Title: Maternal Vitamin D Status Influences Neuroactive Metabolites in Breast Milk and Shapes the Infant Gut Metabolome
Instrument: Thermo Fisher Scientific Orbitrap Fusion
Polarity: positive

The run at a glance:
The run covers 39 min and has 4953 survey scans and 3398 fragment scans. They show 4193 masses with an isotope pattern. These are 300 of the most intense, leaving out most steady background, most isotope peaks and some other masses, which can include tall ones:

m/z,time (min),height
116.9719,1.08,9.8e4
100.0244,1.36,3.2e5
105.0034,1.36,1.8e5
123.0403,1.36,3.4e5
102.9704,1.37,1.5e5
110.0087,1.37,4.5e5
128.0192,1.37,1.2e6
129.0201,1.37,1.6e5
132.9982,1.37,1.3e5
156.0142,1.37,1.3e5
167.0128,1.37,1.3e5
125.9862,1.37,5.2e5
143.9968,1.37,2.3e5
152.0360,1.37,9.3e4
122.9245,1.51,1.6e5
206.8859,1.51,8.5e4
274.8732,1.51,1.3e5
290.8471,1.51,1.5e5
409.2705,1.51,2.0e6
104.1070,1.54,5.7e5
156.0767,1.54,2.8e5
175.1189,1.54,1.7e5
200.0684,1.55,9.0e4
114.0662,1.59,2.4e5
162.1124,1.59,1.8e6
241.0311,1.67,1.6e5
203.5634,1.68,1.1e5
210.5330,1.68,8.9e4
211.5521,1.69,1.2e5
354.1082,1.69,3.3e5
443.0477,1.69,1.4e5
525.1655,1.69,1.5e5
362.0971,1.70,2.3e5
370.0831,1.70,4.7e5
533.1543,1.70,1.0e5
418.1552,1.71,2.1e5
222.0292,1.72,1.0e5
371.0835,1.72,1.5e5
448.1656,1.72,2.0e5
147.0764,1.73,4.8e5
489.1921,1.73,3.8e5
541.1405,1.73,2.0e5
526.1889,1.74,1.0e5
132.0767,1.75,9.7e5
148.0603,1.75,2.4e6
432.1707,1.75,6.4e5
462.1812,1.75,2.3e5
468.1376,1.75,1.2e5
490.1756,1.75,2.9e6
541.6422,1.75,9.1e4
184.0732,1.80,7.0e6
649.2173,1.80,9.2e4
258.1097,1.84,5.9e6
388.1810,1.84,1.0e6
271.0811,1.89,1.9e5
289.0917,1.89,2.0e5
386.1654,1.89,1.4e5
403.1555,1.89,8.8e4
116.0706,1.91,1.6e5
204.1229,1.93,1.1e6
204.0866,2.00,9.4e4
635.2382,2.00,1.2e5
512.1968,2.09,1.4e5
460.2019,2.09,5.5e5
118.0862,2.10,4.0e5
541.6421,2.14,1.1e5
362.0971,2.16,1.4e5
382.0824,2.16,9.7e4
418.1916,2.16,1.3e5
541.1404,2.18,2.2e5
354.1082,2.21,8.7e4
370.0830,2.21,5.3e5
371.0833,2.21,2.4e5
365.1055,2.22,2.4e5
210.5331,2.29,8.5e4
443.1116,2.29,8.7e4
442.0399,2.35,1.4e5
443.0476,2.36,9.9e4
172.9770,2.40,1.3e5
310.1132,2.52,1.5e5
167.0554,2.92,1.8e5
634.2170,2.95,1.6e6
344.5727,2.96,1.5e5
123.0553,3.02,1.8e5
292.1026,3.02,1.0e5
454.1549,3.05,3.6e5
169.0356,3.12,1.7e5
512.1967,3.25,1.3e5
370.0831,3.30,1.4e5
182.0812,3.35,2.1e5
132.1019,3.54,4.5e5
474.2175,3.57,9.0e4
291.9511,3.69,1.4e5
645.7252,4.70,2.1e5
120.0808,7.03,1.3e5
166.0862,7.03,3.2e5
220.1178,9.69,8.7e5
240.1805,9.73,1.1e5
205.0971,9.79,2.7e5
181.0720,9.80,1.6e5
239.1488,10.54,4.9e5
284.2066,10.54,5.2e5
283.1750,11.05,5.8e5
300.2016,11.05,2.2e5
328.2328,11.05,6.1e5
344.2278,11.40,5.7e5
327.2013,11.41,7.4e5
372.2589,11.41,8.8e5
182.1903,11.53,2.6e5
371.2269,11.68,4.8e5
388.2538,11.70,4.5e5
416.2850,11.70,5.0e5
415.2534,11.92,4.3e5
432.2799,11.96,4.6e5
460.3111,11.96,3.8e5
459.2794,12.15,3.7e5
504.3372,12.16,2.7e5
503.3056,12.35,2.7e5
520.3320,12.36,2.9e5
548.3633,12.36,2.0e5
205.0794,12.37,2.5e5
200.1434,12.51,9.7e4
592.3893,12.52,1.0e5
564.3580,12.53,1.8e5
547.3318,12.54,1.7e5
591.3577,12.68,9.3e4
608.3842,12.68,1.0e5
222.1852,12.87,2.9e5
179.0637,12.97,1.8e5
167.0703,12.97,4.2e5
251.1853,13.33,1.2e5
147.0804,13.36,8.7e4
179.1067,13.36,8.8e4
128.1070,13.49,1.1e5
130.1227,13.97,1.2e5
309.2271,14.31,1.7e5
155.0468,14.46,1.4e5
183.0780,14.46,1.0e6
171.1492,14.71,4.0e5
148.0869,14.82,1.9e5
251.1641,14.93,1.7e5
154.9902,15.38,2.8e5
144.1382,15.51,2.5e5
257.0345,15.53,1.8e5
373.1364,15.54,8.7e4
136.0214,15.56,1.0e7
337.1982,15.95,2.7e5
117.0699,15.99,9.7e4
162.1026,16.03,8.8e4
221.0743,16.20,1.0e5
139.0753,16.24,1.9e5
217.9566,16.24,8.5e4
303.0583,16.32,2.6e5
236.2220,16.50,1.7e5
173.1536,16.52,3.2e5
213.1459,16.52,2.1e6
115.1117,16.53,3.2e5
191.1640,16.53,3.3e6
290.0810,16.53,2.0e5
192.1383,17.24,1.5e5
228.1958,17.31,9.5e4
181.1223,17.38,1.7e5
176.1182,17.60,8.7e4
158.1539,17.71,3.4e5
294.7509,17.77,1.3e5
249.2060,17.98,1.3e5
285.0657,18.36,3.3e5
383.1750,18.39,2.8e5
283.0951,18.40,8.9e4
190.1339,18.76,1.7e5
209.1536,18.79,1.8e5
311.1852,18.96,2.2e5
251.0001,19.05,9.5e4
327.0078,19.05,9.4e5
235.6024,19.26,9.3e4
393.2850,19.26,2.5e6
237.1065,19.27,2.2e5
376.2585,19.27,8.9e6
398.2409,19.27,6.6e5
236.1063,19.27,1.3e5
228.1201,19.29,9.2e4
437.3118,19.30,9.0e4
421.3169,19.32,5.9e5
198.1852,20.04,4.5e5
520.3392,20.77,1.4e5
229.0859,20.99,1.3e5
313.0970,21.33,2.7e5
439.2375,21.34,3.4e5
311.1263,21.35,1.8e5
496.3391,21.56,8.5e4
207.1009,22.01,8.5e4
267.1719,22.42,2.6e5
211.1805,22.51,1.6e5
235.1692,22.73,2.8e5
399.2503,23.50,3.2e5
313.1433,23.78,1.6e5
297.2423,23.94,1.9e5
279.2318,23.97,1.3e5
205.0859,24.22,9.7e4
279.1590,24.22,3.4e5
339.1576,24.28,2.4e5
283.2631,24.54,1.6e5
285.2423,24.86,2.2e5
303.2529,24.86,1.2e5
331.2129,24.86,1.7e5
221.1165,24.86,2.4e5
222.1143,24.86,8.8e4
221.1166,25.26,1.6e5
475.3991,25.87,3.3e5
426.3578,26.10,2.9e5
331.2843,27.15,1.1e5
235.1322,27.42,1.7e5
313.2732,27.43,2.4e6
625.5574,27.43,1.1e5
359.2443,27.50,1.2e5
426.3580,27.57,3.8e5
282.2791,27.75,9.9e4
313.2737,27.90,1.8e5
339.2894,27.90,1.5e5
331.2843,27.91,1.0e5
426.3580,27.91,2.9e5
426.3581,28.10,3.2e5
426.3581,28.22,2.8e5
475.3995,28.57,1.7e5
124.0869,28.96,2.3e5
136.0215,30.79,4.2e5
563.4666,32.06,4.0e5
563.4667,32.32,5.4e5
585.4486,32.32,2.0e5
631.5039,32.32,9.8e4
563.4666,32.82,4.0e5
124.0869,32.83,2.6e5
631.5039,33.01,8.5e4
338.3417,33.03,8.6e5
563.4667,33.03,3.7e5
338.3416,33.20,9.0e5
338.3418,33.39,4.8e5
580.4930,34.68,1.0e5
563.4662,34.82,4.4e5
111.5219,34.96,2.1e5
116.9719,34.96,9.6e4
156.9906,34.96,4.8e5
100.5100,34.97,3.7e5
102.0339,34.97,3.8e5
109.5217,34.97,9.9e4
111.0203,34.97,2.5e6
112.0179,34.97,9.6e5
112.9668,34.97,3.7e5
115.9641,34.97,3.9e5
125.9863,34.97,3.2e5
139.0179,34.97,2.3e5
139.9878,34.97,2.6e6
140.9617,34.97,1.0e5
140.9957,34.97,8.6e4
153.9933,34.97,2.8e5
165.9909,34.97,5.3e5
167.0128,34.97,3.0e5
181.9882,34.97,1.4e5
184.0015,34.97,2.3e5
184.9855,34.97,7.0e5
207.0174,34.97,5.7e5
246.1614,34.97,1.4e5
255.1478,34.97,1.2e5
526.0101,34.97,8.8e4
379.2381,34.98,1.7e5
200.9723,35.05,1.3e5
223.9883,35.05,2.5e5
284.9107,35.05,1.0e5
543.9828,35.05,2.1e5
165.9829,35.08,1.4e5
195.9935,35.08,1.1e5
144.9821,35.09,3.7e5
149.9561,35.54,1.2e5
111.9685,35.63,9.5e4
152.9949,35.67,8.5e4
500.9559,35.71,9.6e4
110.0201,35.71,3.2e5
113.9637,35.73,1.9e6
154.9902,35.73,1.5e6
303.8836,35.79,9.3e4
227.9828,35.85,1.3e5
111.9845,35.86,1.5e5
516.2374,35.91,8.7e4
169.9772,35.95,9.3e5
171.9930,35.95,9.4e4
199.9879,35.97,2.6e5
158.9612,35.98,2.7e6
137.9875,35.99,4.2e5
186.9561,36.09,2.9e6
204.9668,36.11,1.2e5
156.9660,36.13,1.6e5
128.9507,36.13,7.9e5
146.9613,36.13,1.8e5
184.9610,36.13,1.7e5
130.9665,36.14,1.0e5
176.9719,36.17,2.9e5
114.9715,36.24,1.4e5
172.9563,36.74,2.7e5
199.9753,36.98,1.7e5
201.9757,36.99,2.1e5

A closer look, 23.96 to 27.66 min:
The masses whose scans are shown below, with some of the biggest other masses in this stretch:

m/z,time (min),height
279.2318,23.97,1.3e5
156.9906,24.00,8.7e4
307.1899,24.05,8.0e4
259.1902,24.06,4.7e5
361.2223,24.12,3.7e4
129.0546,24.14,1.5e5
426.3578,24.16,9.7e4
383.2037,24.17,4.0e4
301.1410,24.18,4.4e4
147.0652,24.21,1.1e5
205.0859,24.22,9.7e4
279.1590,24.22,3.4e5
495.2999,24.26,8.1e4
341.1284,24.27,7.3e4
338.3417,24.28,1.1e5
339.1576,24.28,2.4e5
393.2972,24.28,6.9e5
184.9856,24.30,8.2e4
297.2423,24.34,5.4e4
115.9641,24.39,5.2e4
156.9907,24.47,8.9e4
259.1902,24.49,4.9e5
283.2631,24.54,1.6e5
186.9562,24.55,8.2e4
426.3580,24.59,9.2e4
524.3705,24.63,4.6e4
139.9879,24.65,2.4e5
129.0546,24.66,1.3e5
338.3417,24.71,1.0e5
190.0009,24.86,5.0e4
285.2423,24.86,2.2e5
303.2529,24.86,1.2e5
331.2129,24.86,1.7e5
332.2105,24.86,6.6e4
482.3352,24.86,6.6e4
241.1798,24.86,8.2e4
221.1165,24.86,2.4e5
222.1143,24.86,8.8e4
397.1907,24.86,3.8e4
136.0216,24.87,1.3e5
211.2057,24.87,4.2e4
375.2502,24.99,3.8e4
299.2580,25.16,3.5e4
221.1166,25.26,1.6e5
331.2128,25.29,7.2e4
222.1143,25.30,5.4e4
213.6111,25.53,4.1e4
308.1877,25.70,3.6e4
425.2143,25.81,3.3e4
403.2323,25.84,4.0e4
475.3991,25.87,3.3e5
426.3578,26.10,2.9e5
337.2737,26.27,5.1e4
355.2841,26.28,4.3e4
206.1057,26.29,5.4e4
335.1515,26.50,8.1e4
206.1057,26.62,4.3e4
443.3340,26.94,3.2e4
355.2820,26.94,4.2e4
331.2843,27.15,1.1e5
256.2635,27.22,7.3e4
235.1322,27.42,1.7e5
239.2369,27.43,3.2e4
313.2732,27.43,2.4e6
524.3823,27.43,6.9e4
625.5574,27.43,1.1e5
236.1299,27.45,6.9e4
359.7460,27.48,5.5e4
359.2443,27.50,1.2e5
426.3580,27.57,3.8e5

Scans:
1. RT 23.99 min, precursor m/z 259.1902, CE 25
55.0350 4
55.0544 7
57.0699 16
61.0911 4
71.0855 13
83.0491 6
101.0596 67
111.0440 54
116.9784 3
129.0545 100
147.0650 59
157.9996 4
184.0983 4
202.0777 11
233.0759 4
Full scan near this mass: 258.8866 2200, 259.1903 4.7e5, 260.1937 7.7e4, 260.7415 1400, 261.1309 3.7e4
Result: [M+H]+ of C14H26O4; probably Mono(2-ethylhexyl) adipate, CCCCC(CC)COC(=O)CCCCC(=O)O or a near isomer. Confidence 0.83. Class: Fatty Acyls.
Peak assignments: m/z 55.0544 C4H7+; m/z 57.0699 C4H9+; m/z 71.0855 C5H11+; m/z 83.0491 C5H7O+; m/z 101.0596 C5H9O2+; m/z 111.0440 C6H7O2+; m/z 129.0545 C6H9O3+; m/z 147.0650 C6H11O4+
Ranked candidates for C14H26O4 [M+H]+: Mono(2-ethylhexyl) adipate, CCCCC(CC)COC(=O)CCCCC(=O)O 0.20; Diisobutyl adipate, CC(C)COC(=O)CCCCC(=O)OCC(C)C 0.04; other 0.76

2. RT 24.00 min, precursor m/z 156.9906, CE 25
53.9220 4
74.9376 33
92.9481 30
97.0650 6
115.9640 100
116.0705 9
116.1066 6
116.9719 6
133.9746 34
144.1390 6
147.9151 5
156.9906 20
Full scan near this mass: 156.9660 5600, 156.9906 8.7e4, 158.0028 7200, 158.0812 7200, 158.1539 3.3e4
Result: Likely inorganic or metal-containing ion. Confidence 0.80.

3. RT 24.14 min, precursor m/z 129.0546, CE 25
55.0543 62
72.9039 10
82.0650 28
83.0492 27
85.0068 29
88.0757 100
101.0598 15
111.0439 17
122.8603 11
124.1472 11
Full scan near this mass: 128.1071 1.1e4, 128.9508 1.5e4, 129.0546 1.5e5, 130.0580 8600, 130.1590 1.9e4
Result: Ion formula C6H9O3+; adduct and structure open. May be an in-source fragment. Much of the strong signal is not assigned to this ion.

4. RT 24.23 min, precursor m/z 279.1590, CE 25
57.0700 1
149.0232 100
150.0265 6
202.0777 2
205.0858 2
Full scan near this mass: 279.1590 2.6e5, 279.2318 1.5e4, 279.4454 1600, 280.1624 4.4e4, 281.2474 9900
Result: [M+H]+ of C16H22O4; a weak lead is Dibutyl phthalate, CCCCOC(=O)c1ccccc1C(=O)OCCCC or something close to it. Confidence 0.61. Class: Benzene and substituted derivatives.
Peak assignments: m/z 149.0232 C8H5O3+
Ranked candidates for C16H22O4 [M+H]+: Dibutyl phthalate, CCCCOC(=O)c1ccccc1C(=O)OCCCC 0.41; Butyl isobutyl phthalate, CCCCOC(=O)c1ccccc1C(=O)OCC(C)C 0.06; Octyl hydrogen phthalate, CCCCCCCCOC(=O)c1ccccc1C(=O)O 0.06; Diisobutyl phthalate, CC(C)COC(=O)c1ccccc1C(=O)OCC(C)C 0.04; other 0.43

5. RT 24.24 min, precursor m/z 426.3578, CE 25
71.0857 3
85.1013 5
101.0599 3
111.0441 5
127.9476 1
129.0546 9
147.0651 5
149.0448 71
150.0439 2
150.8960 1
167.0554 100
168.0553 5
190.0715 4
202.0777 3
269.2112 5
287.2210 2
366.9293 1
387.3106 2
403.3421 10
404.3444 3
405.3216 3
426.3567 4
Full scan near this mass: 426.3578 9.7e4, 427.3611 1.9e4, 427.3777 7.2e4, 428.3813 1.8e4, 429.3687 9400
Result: Likely siloxane background ion. Confidence 0.95.

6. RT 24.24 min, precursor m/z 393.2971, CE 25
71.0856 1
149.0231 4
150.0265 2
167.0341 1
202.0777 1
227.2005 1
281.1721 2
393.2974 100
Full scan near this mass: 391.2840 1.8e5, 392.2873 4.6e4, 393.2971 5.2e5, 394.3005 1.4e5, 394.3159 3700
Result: Ion formula C22H42NaO4+; adduct and structure open.

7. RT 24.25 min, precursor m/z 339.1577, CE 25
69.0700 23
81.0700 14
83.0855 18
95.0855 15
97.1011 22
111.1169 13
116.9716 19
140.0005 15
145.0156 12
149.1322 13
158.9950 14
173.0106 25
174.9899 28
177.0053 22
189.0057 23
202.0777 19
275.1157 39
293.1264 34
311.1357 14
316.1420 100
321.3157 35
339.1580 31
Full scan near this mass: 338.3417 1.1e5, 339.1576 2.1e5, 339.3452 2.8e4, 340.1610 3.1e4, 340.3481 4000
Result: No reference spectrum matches. Formula: undetermined. Small ions: 149.1322 C11H17+, 111.1169 C8H15+, 97.1011 C7H13+, 95.0855 C7H11+, 83.0855 C6H11+, 81.0700 C6H9+, 69.0700 C5H9+.

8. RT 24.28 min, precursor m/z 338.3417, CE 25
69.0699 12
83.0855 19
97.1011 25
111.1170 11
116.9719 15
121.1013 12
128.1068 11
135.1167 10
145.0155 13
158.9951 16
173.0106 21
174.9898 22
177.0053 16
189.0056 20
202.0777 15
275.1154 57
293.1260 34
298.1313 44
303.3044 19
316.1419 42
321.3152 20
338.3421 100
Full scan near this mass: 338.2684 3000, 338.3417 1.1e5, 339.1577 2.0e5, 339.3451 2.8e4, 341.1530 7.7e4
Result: Tentative composition C22H44NO+. Much of the strong signal is not assigned to this ion.

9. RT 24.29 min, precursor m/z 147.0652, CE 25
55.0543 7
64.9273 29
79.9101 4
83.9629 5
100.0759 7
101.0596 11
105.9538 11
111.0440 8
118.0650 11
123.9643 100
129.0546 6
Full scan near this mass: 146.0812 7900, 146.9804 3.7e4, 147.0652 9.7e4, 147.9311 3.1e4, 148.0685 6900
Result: Ion formula C6H11O4+; adduct and structure open. Much of the strong signal is not assigned to this ion.

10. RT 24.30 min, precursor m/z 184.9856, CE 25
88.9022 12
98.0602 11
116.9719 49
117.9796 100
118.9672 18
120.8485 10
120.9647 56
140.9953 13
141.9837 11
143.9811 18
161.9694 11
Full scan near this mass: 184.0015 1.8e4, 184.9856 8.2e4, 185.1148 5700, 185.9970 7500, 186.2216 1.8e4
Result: Likely inorganic or metal-containing ion. Confidence 0.65.

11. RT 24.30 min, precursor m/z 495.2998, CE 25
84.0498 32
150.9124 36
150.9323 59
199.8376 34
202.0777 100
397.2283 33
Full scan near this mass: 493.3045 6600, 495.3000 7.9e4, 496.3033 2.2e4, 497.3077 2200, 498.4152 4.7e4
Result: [M]+ of C33H39N2O2, probably Cc1ccc(-c2ccc3c(c2)C=C(C(=O)Nc2ccc(C[N+](C)(C)C4CCOCC4)cc2)CCC3)cc1. Much of the strong signal is not assigned to this ion.

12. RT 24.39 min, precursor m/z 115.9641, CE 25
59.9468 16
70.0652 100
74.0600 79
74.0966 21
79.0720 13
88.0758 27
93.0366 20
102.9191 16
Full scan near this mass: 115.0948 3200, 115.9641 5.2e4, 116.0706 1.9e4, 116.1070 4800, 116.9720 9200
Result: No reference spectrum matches. Formula: undetermined.

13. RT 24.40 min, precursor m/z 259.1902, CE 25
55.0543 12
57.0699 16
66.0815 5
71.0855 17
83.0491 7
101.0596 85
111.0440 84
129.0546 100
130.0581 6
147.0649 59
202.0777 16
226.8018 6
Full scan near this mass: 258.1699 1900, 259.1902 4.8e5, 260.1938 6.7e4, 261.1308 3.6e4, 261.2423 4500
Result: [M+H]+ of C14H26O4; probably Mono(2-ethylhexyl) adipate, CCCCC(CC)COC(=O)CCCCC(=O)O or a near isomer. Confidence 0.83. Class: Fatty Acyls.
Peak assignments: m/z 55.0543 C4H7+; m/z 57.0699 C4H9+; m/z 71.0855 C5H11+; m/z 83.0491 C5H7O+; m/z 101.0596 C5H9O2+; m/z 111.0440 C6H7O2+; m/z 129.0546 C6H9O3+; m/z 147.0649 C6H11O4+
Ranked candidates for C14H26O4 [M+H]+: Mono(2-ethylhexyl) adipate, CCCCC(CC)COC(=O)CCCCC(=O)O 0.20; Diisobutyl adipate, CC(C)COC(=O)CCCCC(=O)OCC(C)C 0.04; other 0.76

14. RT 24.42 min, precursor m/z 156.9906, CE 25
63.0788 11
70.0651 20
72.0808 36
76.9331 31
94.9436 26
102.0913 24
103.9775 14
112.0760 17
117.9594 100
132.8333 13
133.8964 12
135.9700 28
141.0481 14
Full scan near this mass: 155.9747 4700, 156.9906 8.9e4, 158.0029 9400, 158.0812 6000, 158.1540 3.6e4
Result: Likely inorganic or metal-containing ion. Confidence 0.80.

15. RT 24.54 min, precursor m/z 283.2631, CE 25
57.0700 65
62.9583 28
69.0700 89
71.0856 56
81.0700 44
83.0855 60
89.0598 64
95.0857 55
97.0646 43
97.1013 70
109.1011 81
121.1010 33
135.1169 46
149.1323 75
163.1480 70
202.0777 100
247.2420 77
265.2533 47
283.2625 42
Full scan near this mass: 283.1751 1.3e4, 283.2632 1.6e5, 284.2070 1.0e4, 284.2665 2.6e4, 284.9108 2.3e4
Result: Ion C18H35O2+, likely [M+H]+ of C18H34O2; structure open. Confidence 0.99.
Peak assignments: m/z 57.0700 C4H9+; m/z 69.0700 C5H9+; m/z 71.0856 C5H11+; m/z 81.0700 C6H9+; m/z 83.0855 C6H11+; m/z 95.0857 C7H11+; m/z 97.0646 C6H9O+; m/z 97.1013 C7H13+; m/z 109.1011 C8H13+; m/z 121.1010 C9H13+; m/z 135.1169 C10H15+; m/z 149.1323 C11H17+; m/z 247.2420 C18H31+; m/z 265.2533 C18H33O+; m/z 283.2625 C18H35O2+ precursor

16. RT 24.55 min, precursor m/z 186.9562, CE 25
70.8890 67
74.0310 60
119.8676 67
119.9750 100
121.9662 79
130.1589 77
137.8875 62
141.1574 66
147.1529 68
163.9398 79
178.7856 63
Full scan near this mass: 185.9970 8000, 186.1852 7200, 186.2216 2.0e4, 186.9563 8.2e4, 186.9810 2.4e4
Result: Likely inorganic or metal-containing ion. Confidence 0.65.

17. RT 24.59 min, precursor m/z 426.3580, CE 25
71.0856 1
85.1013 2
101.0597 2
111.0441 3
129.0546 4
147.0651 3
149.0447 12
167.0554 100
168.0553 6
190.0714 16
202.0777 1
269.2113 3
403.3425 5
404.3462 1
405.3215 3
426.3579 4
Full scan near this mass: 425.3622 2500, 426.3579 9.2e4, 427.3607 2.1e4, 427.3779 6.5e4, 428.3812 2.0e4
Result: Likely siloxane background ion. Confidence 0.95.

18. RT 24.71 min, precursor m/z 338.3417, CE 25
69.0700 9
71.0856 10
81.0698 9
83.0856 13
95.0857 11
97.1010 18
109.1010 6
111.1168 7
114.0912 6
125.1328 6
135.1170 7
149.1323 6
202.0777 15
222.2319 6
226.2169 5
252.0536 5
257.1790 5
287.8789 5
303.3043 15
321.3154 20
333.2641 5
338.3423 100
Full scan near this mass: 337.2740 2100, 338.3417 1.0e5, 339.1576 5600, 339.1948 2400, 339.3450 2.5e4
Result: Tentatively the lipid FA 22:1 amide (C22H43NO, [M+H]+). Confidence 0.65.
Peak assignments: m/z 69.0700 C5H9+; m/z 71.0856 C5H11+; m/z 81.0698 C6H9+; m/z 83.0856 C6H11+; m/z 95.0857 C7H11+; m/z 97.1010 C7H13+; m/z 109.1010 C8H13+; m/z 111.1168 C8H15+; m/z 114.0912 C6H12NO+; m/z 125.1328 C9H17+; m/z 135.1170 C10H15+; m/z 149.1323 C11H17+; m/z 226.2169 C14H28NO+; m/z 303.3043 C22H39+; m/z 321.3154 C22H41O+; m/z 338.3423 C22H44NO+ precursor

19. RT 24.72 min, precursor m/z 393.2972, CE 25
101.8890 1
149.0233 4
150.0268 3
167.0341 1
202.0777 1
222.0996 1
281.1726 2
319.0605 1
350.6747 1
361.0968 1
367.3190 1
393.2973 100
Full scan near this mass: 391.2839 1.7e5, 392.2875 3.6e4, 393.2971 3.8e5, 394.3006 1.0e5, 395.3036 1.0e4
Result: Ion formula C22H42NaO4+; adduct and structure open. This scan alone may not settle the call.

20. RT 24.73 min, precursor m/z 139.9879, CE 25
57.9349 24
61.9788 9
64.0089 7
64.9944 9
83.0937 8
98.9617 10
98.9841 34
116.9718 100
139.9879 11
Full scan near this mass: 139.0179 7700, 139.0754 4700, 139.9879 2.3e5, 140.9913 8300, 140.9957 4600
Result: Likely inorganic or metal-containing ion. Confidence 0.80.

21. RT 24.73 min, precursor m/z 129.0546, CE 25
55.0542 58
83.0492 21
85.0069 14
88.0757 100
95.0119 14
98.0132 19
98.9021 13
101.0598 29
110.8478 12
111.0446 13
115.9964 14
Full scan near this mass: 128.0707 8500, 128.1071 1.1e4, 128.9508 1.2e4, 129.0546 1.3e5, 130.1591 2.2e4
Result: Ion formula C6H9O3+; adduct and structure open.

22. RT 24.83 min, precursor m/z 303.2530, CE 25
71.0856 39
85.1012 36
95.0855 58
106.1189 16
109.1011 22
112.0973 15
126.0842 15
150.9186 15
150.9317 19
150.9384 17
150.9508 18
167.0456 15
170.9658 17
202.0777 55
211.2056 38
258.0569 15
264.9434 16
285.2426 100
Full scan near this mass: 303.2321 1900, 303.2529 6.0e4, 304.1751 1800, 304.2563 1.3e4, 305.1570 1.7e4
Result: Probably MG 14:0, C17H34O4, as [M+H]+. Confidence 0.83.
Peak assignments: m/z 71.0856 C5H11+; m/z 85.1012 C6H13+; m/z 95.0855 C7H11+; m/z 109.1011 C8H13+; m/z 211.2056 C14H27O+; m/z 285.2426 C17H33O3+

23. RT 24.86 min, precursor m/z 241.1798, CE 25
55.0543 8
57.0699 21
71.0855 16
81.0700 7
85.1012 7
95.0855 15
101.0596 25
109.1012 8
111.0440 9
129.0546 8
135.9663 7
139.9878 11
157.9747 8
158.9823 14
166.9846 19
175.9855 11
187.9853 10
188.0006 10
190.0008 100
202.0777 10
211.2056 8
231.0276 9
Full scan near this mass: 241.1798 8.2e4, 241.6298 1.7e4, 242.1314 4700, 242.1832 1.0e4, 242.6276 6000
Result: Ion formula C14H25O3+; adduct and structure open. This ion alone may not settle the call. Much of the strong signal is not assigned to this ion.

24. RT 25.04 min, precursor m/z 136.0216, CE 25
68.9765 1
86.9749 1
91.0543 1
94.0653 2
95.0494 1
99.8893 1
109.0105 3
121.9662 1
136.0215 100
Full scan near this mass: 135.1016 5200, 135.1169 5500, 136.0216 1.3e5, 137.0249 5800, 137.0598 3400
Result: Ion formula C7H6NS+; adduct and structure open.

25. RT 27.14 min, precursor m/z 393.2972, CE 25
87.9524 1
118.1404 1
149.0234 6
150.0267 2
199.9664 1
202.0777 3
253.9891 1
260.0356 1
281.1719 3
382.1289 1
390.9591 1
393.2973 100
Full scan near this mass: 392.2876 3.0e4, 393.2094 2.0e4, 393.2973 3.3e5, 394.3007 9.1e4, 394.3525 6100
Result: Tentative composition C22H42NaO4+.

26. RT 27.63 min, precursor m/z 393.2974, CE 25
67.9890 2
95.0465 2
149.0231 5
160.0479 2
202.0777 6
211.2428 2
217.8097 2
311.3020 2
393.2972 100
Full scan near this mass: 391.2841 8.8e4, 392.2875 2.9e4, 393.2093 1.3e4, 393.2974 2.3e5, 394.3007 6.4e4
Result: Tentative composition C22H42NaO4+. This scan alone may not settle the call.

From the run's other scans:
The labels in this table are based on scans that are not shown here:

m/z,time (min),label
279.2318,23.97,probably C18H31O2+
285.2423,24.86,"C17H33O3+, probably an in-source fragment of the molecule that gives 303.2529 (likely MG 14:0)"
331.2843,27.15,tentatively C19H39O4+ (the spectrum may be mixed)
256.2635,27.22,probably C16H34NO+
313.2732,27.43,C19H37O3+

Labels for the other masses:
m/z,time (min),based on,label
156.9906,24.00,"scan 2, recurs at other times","probably an inorganic or metal-containing ion (perhaps background, or a peak's tail)"
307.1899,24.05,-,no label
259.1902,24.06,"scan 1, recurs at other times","likely Mono(2-ethylhexyl) adipate or an isomer, C14H26O4 [M+H]+, usually a lab contaminant (perhaps background, or a peak's tail)"
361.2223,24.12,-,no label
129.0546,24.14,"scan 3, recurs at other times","probably C6H9O3+ (the spectrum may be mixed) (perhaps background, or a peak's tail)"
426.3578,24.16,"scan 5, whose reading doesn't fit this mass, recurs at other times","no label (perhaps background, or a peak's tail)"
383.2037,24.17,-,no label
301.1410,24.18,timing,"probably [M+Na]+ of the molecule that gives 279.1590 (tentatively Dibutyl phthalate or an isomer), usually a lab contaminant"
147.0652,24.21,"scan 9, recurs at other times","probably C6H11O4+ (the spectrum may be mixed) (perhaps background, or a peak's tail)"
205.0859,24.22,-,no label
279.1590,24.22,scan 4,"tentatively Dibutyl phthalate or an isomer, C16H22O4 [M+H]+, usually a lab contaminant"
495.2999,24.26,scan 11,"likely Cc1ccc(-c2ccc3c(c2)C=C(C(=O)Nc2ccc(C[N+](C)(C)C4CCOCC4)cc2)CCC3)cc1, C33H39N2O2 [M]+ (the spectrum may be mixed)"
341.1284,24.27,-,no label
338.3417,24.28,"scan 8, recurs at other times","tentatively C22H44NO+ (the spectrum may be mixed) (perhaps background, or a peak's tail)"
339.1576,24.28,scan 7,no label
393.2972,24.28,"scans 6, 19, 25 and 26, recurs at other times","probably C22H42NaO4+ (perhaps background, or a peak's tail)"
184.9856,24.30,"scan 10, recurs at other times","probably an inorganic or metal-containing ion (perhaps background, or a peak's tail)"
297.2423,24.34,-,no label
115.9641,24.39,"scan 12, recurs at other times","no label (perhaps background, or a peak's tail)"
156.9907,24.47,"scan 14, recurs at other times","probably an inorganic or metal-containing ion (perhaps background, or a peak's tail)"
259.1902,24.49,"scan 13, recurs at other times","likely Mono(2-ethylhexyl) adipate or an isomer, C14H26O4 [M+H]+, usually a lab contaminant (perhaps background, or a peak's tail)"
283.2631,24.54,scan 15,probably C18H34O2 [M+H]+
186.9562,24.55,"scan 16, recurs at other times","probably an inorganic or metal-containing ion (perhaps background, or a peak's tail)"
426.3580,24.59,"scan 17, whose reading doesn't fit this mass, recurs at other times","no label (perhaps background, or a peak's tail)"
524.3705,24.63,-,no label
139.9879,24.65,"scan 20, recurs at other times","probably an inorganic or metal-containing ion (perhaps background, or a peak's tail)"
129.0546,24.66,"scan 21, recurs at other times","probably C6H9O3+ (perhaps background, or a peak's tail)"
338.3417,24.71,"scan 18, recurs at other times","tentatively FA 22:1 amide, C22H43NO [M+H]+, usually a lab contaminant (perhaps background, or a peak's tail)"
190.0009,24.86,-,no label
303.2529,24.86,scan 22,"likely MG 14:0, C17H34O4 [M+H]+"
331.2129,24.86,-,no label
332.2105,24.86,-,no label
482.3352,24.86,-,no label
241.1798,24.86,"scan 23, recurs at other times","probably C14H25O3+ (the spectrum may be mixed) (perhaps background, or a peak's tail)"
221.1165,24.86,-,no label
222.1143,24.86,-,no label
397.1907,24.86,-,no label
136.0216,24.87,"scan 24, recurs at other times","probably C7H6NS+ (perhaps background, or a peak's tail)"
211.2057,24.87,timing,probably an in-source fragment of the molecule that gives 303.2529 (likely MG 14:0)
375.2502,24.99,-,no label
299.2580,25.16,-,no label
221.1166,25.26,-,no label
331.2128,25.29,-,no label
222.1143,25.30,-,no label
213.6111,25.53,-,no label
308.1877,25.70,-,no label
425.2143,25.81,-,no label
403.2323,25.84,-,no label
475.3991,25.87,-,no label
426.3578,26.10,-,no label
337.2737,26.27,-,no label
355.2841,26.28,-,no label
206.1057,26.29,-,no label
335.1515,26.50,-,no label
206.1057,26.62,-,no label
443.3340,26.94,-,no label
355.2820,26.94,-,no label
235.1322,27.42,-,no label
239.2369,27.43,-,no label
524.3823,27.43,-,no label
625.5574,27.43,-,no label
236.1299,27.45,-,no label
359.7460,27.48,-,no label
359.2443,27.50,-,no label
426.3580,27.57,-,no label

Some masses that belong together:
- At 24.22 min, 2 masses probably come from one molecule, tentatively Dibutyl phthalate or an isomer (C16H22O4), usually a lab contaminant: 279.1590 [M+H]+ and 301.1410 [M+Na]+.
- At 24.86 min, 3 masses probably come from one molecule, likely MG 14:0 (C17H34O4): 303.2529 [M+H]+, 211.2057 fragment and 285.2423 fragment.